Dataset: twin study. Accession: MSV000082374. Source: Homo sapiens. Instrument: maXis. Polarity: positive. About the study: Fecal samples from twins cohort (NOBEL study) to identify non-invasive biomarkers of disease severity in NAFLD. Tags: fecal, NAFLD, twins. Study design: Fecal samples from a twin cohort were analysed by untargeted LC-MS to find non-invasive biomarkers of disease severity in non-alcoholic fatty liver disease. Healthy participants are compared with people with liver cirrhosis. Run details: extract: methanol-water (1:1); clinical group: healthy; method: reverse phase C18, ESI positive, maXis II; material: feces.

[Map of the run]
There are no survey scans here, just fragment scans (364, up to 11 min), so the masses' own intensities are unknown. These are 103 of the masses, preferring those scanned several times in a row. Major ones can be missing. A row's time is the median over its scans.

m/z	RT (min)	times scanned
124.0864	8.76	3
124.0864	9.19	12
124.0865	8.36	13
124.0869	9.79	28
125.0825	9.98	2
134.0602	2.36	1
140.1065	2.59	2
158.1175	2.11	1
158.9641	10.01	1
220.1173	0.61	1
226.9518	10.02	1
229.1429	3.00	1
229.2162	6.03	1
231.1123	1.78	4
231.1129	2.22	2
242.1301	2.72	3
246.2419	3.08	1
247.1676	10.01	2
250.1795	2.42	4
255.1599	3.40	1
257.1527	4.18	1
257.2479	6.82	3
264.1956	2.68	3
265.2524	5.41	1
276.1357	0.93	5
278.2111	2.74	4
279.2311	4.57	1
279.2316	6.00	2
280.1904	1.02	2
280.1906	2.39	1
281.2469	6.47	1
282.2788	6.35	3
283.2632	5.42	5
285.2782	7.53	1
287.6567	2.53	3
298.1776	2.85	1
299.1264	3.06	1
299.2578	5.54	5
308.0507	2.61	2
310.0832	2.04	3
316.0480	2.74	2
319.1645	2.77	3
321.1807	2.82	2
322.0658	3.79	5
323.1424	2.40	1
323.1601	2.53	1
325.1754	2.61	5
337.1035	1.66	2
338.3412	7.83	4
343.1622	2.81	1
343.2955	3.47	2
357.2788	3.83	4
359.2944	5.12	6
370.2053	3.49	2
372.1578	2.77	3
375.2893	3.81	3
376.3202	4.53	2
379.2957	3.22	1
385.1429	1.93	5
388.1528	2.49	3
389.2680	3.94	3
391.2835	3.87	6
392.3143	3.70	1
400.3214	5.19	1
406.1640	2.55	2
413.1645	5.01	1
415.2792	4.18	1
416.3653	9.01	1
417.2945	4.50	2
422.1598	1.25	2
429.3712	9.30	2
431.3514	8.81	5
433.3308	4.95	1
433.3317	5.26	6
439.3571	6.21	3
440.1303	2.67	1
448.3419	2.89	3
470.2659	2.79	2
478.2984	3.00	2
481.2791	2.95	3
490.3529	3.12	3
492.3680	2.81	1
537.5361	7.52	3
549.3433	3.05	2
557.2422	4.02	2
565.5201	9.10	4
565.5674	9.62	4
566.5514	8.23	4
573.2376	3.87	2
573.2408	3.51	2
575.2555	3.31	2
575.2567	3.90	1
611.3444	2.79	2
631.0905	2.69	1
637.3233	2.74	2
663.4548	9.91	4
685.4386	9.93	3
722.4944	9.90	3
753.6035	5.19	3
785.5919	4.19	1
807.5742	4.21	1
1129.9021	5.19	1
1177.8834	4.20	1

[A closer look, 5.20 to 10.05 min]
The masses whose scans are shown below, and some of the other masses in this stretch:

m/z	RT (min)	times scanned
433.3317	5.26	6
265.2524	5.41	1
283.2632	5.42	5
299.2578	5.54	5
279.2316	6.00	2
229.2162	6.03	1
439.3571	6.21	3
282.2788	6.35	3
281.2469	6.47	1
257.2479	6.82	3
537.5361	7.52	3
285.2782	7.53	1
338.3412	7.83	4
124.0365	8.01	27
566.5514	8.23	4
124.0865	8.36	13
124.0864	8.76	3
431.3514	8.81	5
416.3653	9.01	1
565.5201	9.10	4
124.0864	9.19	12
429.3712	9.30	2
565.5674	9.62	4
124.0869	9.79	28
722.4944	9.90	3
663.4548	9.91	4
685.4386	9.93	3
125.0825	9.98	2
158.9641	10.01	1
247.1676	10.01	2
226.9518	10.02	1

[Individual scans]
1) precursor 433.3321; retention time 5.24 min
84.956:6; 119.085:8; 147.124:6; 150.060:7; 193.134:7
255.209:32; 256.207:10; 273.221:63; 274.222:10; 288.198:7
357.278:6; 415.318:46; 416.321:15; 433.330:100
Likely formula C27H44O4 ([M+H]+, ion C27H45O4+).
Chance of each structure for C27H44O4 [M+H]+: CC1COC(C2(O)OC3CC4C5CCC6CC(O)CCC6(C)C5CCC4(C)C3C2C)C1, p=0.20; CC1COC2(OC3CC4C5CCC6CC(O)CCC6(C)C5CCC4(C)C3C2C)C(O)C1, p=0.11; Barbourgenin, CC1C2C(CC3C4CCC5CC(O)CCC5(C)C4CCC32C)OC12CCC(CO)CO2, p=0.05; not listed, p=0.64
Peaks: 119.085 = C9H11+; 255.209 = C19H27+; 273.221 = C19H29O+; 357.278 = C24H37O2+; 415.318 = C27H43O3+; 433.330 = C27H45O4+ precursor

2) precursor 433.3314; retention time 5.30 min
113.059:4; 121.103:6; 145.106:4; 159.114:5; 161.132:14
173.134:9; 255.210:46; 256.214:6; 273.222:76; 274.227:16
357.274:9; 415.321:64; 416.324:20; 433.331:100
Likely formula C27H44O4 ([M+H]+, ion C27H45O4+).
Peaks: 113.059 = C6H9O2+; 161.132 = C12H17+; 255.210 = C19H27+; 273.222 = C19H29O+; 415.321 = C27H43O3+; 433.331 = C27H45O4+ precursor

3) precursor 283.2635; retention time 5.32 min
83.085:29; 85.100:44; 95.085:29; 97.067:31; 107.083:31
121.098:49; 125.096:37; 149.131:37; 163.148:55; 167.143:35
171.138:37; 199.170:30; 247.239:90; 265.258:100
Ion formula C18H35O2+; adduct and structure open. A better scan would help confirm this.

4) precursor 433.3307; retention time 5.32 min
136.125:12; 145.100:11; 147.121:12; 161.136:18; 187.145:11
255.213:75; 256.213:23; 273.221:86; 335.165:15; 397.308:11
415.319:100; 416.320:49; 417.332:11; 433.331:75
Ion formula C27H45O4+; adduct and structure open. A better scan would help confirm this.

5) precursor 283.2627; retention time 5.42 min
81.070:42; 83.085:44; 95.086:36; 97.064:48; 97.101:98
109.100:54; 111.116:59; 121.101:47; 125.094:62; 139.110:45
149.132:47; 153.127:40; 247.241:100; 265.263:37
Ion formula C18H35O2+; adduct and structure open. Likely class: Fatty Acyls.
Peaks: 81.070 = C6H9+; 83.085 = C6H11+; 95.086 = C7H11+; 97.064 = C6H9O+; 97.101 = C7H13+; 109.100 = C8H13+; 111.116 = C8H15+; 121.101 = C9H13+; 149.132 = C11H17+; 153.127 = C10H17O+; 247.241 = C18H31+

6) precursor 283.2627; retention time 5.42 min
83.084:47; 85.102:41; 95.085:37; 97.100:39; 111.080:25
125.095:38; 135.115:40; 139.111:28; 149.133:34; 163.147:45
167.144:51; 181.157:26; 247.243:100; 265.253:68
Ion formula C18H35O2+; adduct and structure open.
Peaks: 83.084 = C6H11+; 95.085 = C7H11+; 97.100 = C7H13+; 111.080 = C7H11O+; 125.095 = C8H13O+; 135.115 = C10H15+; 139.111 = C9H15O+; 149.133 = C11H17+; 265.253 = C18H33O+

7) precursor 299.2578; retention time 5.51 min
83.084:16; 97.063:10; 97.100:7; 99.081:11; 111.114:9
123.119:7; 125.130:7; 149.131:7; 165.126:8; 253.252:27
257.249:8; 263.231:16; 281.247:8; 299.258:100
Ion formula C18H35O3+; adduct and structure open.

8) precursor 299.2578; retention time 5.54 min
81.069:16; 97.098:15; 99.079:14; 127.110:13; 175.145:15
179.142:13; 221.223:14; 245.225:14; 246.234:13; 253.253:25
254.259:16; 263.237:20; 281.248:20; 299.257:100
Likely formula C18H34O3 ([M+H]+, ion C18H35O3+).

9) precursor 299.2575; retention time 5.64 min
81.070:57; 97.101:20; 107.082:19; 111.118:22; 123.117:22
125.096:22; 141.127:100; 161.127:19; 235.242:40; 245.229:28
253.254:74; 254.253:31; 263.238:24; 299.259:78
Ion formula C18H35O3+; adduct and structure open.

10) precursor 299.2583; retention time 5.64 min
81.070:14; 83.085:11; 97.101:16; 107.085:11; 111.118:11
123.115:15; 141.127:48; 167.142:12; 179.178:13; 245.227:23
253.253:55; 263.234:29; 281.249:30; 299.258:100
Likely formula C18H34O3 ([M+H]+, ion C18H35O3+).
Chance of each structure for C18H34O3 [M+H]+: 10-Oxooctadecanoic acid, CCCCCCCCC(=O)CCCCCCCCC(=O)O, p=0.26; FA 18:1+1O, CCCCCCCCC1OC1CCCCCCCC(=O)O, p=0.05; not listed, p=0.69
Peaks: 81.070 = C6H9+; 83.085 = C6H11+; 97.101 = C7H13+; 107.085 = C8H11+; 123.115 = C9H15+; 141.127 = C9H17O+; 167.142 = C11H19O+; 179.178 = C13H23+; 245.227 = C18H29+; 253.253 = C17H33O+; 299.258 = C18H35O3+ precursor

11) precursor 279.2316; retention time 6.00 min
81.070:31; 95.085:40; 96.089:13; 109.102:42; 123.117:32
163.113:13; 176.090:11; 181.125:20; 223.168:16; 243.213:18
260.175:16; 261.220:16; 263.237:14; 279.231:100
Ion formula C18H31O2+; adduct and structure open.

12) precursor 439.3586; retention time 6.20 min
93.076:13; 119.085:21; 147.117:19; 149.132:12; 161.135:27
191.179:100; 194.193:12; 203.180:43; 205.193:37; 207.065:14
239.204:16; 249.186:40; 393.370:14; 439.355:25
Ion formula C30H47O2+; adduct and structure open.

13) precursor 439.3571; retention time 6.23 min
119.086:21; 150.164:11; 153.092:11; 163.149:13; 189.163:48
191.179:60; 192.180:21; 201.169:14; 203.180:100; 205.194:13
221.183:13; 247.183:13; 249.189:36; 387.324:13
Small ions: 119.086 C9H11+. No confident formula. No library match.

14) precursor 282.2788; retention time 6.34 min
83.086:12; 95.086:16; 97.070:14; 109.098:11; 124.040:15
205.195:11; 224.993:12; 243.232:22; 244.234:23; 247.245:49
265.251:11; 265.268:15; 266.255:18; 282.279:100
Best ion formula, uncertain: C18H36NO+.

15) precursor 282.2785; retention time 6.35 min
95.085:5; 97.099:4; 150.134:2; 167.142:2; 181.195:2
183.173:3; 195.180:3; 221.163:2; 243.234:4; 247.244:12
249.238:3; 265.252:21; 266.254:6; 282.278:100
Ion formula C18H36NO+; adduct and structure open.

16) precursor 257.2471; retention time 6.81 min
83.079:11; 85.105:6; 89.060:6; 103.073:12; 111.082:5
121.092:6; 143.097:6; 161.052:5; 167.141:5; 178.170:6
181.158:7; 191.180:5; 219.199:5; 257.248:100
Likely formula C16H32O2 ([M+H]+, ion C16H33O2+).

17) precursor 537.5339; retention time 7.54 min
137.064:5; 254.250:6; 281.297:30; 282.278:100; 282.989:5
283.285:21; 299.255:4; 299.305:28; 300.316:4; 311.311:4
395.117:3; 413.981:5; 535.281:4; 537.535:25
Tentatively N-[2-(hexadecanoylamino)ethyl]hexadecanamide, CCCCCCCCCCCCCCCC(=O)NCCNC(=O)CCCCCCCCCCCCCCC or a related isomer (C34H68N2O2, [M+H]+). Likely class: Fatty Acyls. A better scan would help confirm this.
Peaks: 282.278 = C18H36NO+; 299.305 = C18H39N2O+; 537.535 = C34H69N2O2+ precursor

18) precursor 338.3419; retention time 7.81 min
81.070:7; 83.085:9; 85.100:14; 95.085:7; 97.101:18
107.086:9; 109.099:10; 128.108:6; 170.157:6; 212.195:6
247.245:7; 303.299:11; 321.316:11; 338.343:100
Ion formula C22H44NO+; adduct and structure open.

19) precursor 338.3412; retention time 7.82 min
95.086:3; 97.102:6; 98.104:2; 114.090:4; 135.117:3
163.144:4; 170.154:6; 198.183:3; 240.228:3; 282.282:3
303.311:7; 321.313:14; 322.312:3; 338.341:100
Tentatively the lipid FA 22:1 amide (C22H43NO, [M+H]+).
Peaks: 95.086 = C7H11+; 97.102 = C7H13+; 114.090 = C6H12NO+; 135.117 = C10H15+; 170.154 = C10H20NO+; 198.183 = C12H24NO+; 321.313 = C22H41O+; 338.341 = C22H44NO+ precursor

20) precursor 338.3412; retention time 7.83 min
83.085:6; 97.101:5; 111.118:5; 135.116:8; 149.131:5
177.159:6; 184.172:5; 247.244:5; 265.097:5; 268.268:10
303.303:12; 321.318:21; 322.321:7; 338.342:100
Ion formula C22H44NO+; adduct and structure open.

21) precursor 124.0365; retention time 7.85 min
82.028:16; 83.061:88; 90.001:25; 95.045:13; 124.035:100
Best ion formula, uncertain: C4H7NNaO2+. A better scan would help confirm this.

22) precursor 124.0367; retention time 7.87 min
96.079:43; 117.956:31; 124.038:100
Best ion formula, uncertain: C4H7NNaO2+. A better scan would help confirm this.

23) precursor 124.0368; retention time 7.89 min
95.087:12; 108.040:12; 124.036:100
Best ion formula, uncertain: C4H7NNaO2+. A better scan would help confirm this.

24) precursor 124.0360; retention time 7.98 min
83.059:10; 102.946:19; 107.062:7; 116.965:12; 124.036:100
Best ion formula, uncertain: C4H7NNaO2+. A better scan would help confirm this.

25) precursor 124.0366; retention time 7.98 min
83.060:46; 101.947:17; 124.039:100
Best ion formula, uncertain: C4H7NNaO2+. A better scan would help confirm this.

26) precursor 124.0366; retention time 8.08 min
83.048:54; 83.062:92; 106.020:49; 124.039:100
Best ion formula, uncertain: C4H7NNaO2+. A better scan would help confirm this.

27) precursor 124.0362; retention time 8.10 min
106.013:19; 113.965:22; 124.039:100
Best ion formula, uncertain: C4H7NNaO2+. A better scan would help confirm this.

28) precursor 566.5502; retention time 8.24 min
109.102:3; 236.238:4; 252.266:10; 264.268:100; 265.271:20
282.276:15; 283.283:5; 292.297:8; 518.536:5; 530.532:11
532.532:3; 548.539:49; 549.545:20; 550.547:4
[M+H]+ of Cer 18:1;O2/18:0, C36H71NO3 (rule-based lipid annotation).
Peaks: 264.268 = C18H34N+; 282.276 = C18H36NO+; 292.297 = C20H38N+; 548.539 = C36H70NO2+

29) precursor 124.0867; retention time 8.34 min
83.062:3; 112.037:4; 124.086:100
Ion formula C6H10N3+; adduct and structure open. A better scan would help confirm this.

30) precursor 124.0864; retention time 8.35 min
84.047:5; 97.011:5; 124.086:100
Best ion formula, uncertain: C6H10N3+. A better scan would help confirm this.

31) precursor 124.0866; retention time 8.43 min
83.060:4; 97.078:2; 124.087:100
Ion formula C6H10N3+; adduct and structure open. A better scan would help confirm this.
Peaks: 83.060 = C4H7N2+; 124.087 = C6H10N3+ precursor

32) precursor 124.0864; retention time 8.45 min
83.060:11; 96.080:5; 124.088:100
Ion formula C6H10N3+; adduct and structure open. A better scan would help confirm this.
Peaks: 83.060 = C4H7N2+; 124.088 = C6H10N3+ precursor

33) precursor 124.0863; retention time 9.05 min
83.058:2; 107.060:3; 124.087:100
Ion formula C6H10N3+; adduct and structure open. Likely class: Diazines.
Peaks: 107.060 = C6H7N2+; 124.087 = C6H10N3+ precursor

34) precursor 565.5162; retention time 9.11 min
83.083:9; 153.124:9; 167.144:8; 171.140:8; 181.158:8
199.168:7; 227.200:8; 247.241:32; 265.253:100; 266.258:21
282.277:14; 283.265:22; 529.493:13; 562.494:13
Best ion formula, uncertain: C36H69O4+. Likely class: Fatty Acyls. A better scan would help confirm this.
Peaks: 181.158 = C12H21O+; 199.168 = C12H23O2+; 227.200 = C14H27O2+; 247.241 = C18H31+; 265.253 = C18H33O+; 529.493 = C36H65O2+

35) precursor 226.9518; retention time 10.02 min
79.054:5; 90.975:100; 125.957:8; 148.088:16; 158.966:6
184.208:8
Likely salt cluster ion.

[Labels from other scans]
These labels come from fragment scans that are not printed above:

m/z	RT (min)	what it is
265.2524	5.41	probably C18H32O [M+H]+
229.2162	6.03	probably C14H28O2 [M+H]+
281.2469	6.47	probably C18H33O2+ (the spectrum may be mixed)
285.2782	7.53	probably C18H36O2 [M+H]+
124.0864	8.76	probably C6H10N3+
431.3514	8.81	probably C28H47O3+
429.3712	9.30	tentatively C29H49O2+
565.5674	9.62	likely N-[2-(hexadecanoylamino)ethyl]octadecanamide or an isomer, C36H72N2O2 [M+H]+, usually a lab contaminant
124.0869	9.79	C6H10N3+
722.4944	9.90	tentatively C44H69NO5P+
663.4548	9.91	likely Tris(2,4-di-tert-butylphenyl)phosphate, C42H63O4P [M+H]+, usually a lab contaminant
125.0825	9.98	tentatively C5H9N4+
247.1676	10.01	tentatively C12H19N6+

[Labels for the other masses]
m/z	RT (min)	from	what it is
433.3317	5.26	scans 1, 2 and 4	probably C27H44O4 [M+H]+
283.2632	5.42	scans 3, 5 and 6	probably C18H35O2+
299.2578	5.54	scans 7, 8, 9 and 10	probably C18H34O3 [M+H]+
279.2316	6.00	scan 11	probably C18H31O2+
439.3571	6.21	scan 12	probably C30H47O2+
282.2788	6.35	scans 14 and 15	tentatively C18H36NO+
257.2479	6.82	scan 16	probably C16H32O2 [M+H]+
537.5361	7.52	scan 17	tentatively N-[2-(hexadecanoylamino)ethyl]hexadecanamide or an isomer, C34H68N2O2 [M+H]+, usually a lab contaminant
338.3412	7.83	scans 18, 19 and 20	tentatively FA 22:1 amide, C22H43NO [M+H]+, usually a lab contaminant
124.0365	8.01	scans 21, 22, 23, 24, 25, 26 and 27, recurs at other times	tentatively C4H7NNaO2+ (perhaps background, or a peak's tail)
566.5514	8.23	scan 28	Cer 18:1;O2/18:0, C36H71NO3 [M+H]+
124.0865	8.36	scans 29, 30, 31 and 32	probably C6H10N3+
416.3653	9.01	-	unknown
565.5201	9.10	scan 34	tentatively C36H69O4+
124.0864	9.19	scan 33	C6H10N3+
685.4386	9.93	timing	probably [M+Na]+ of the molecule that gives 663.4548 (likely Tris(2,4-di-tert-butylphenyl)phosphate), usually a lab contaminant
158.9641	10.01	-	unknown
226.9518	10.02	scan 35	probably a salt cluster ion

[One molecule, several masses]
- At 9.91 min, 2 masses probably come from one molecule, likely Tris(2,4-di-tert-butylphenyl)phosphate (C42H63O4P), usually a lab contaminant: 663.4548 [M+H]+ and 685.4386 [M+Na]+.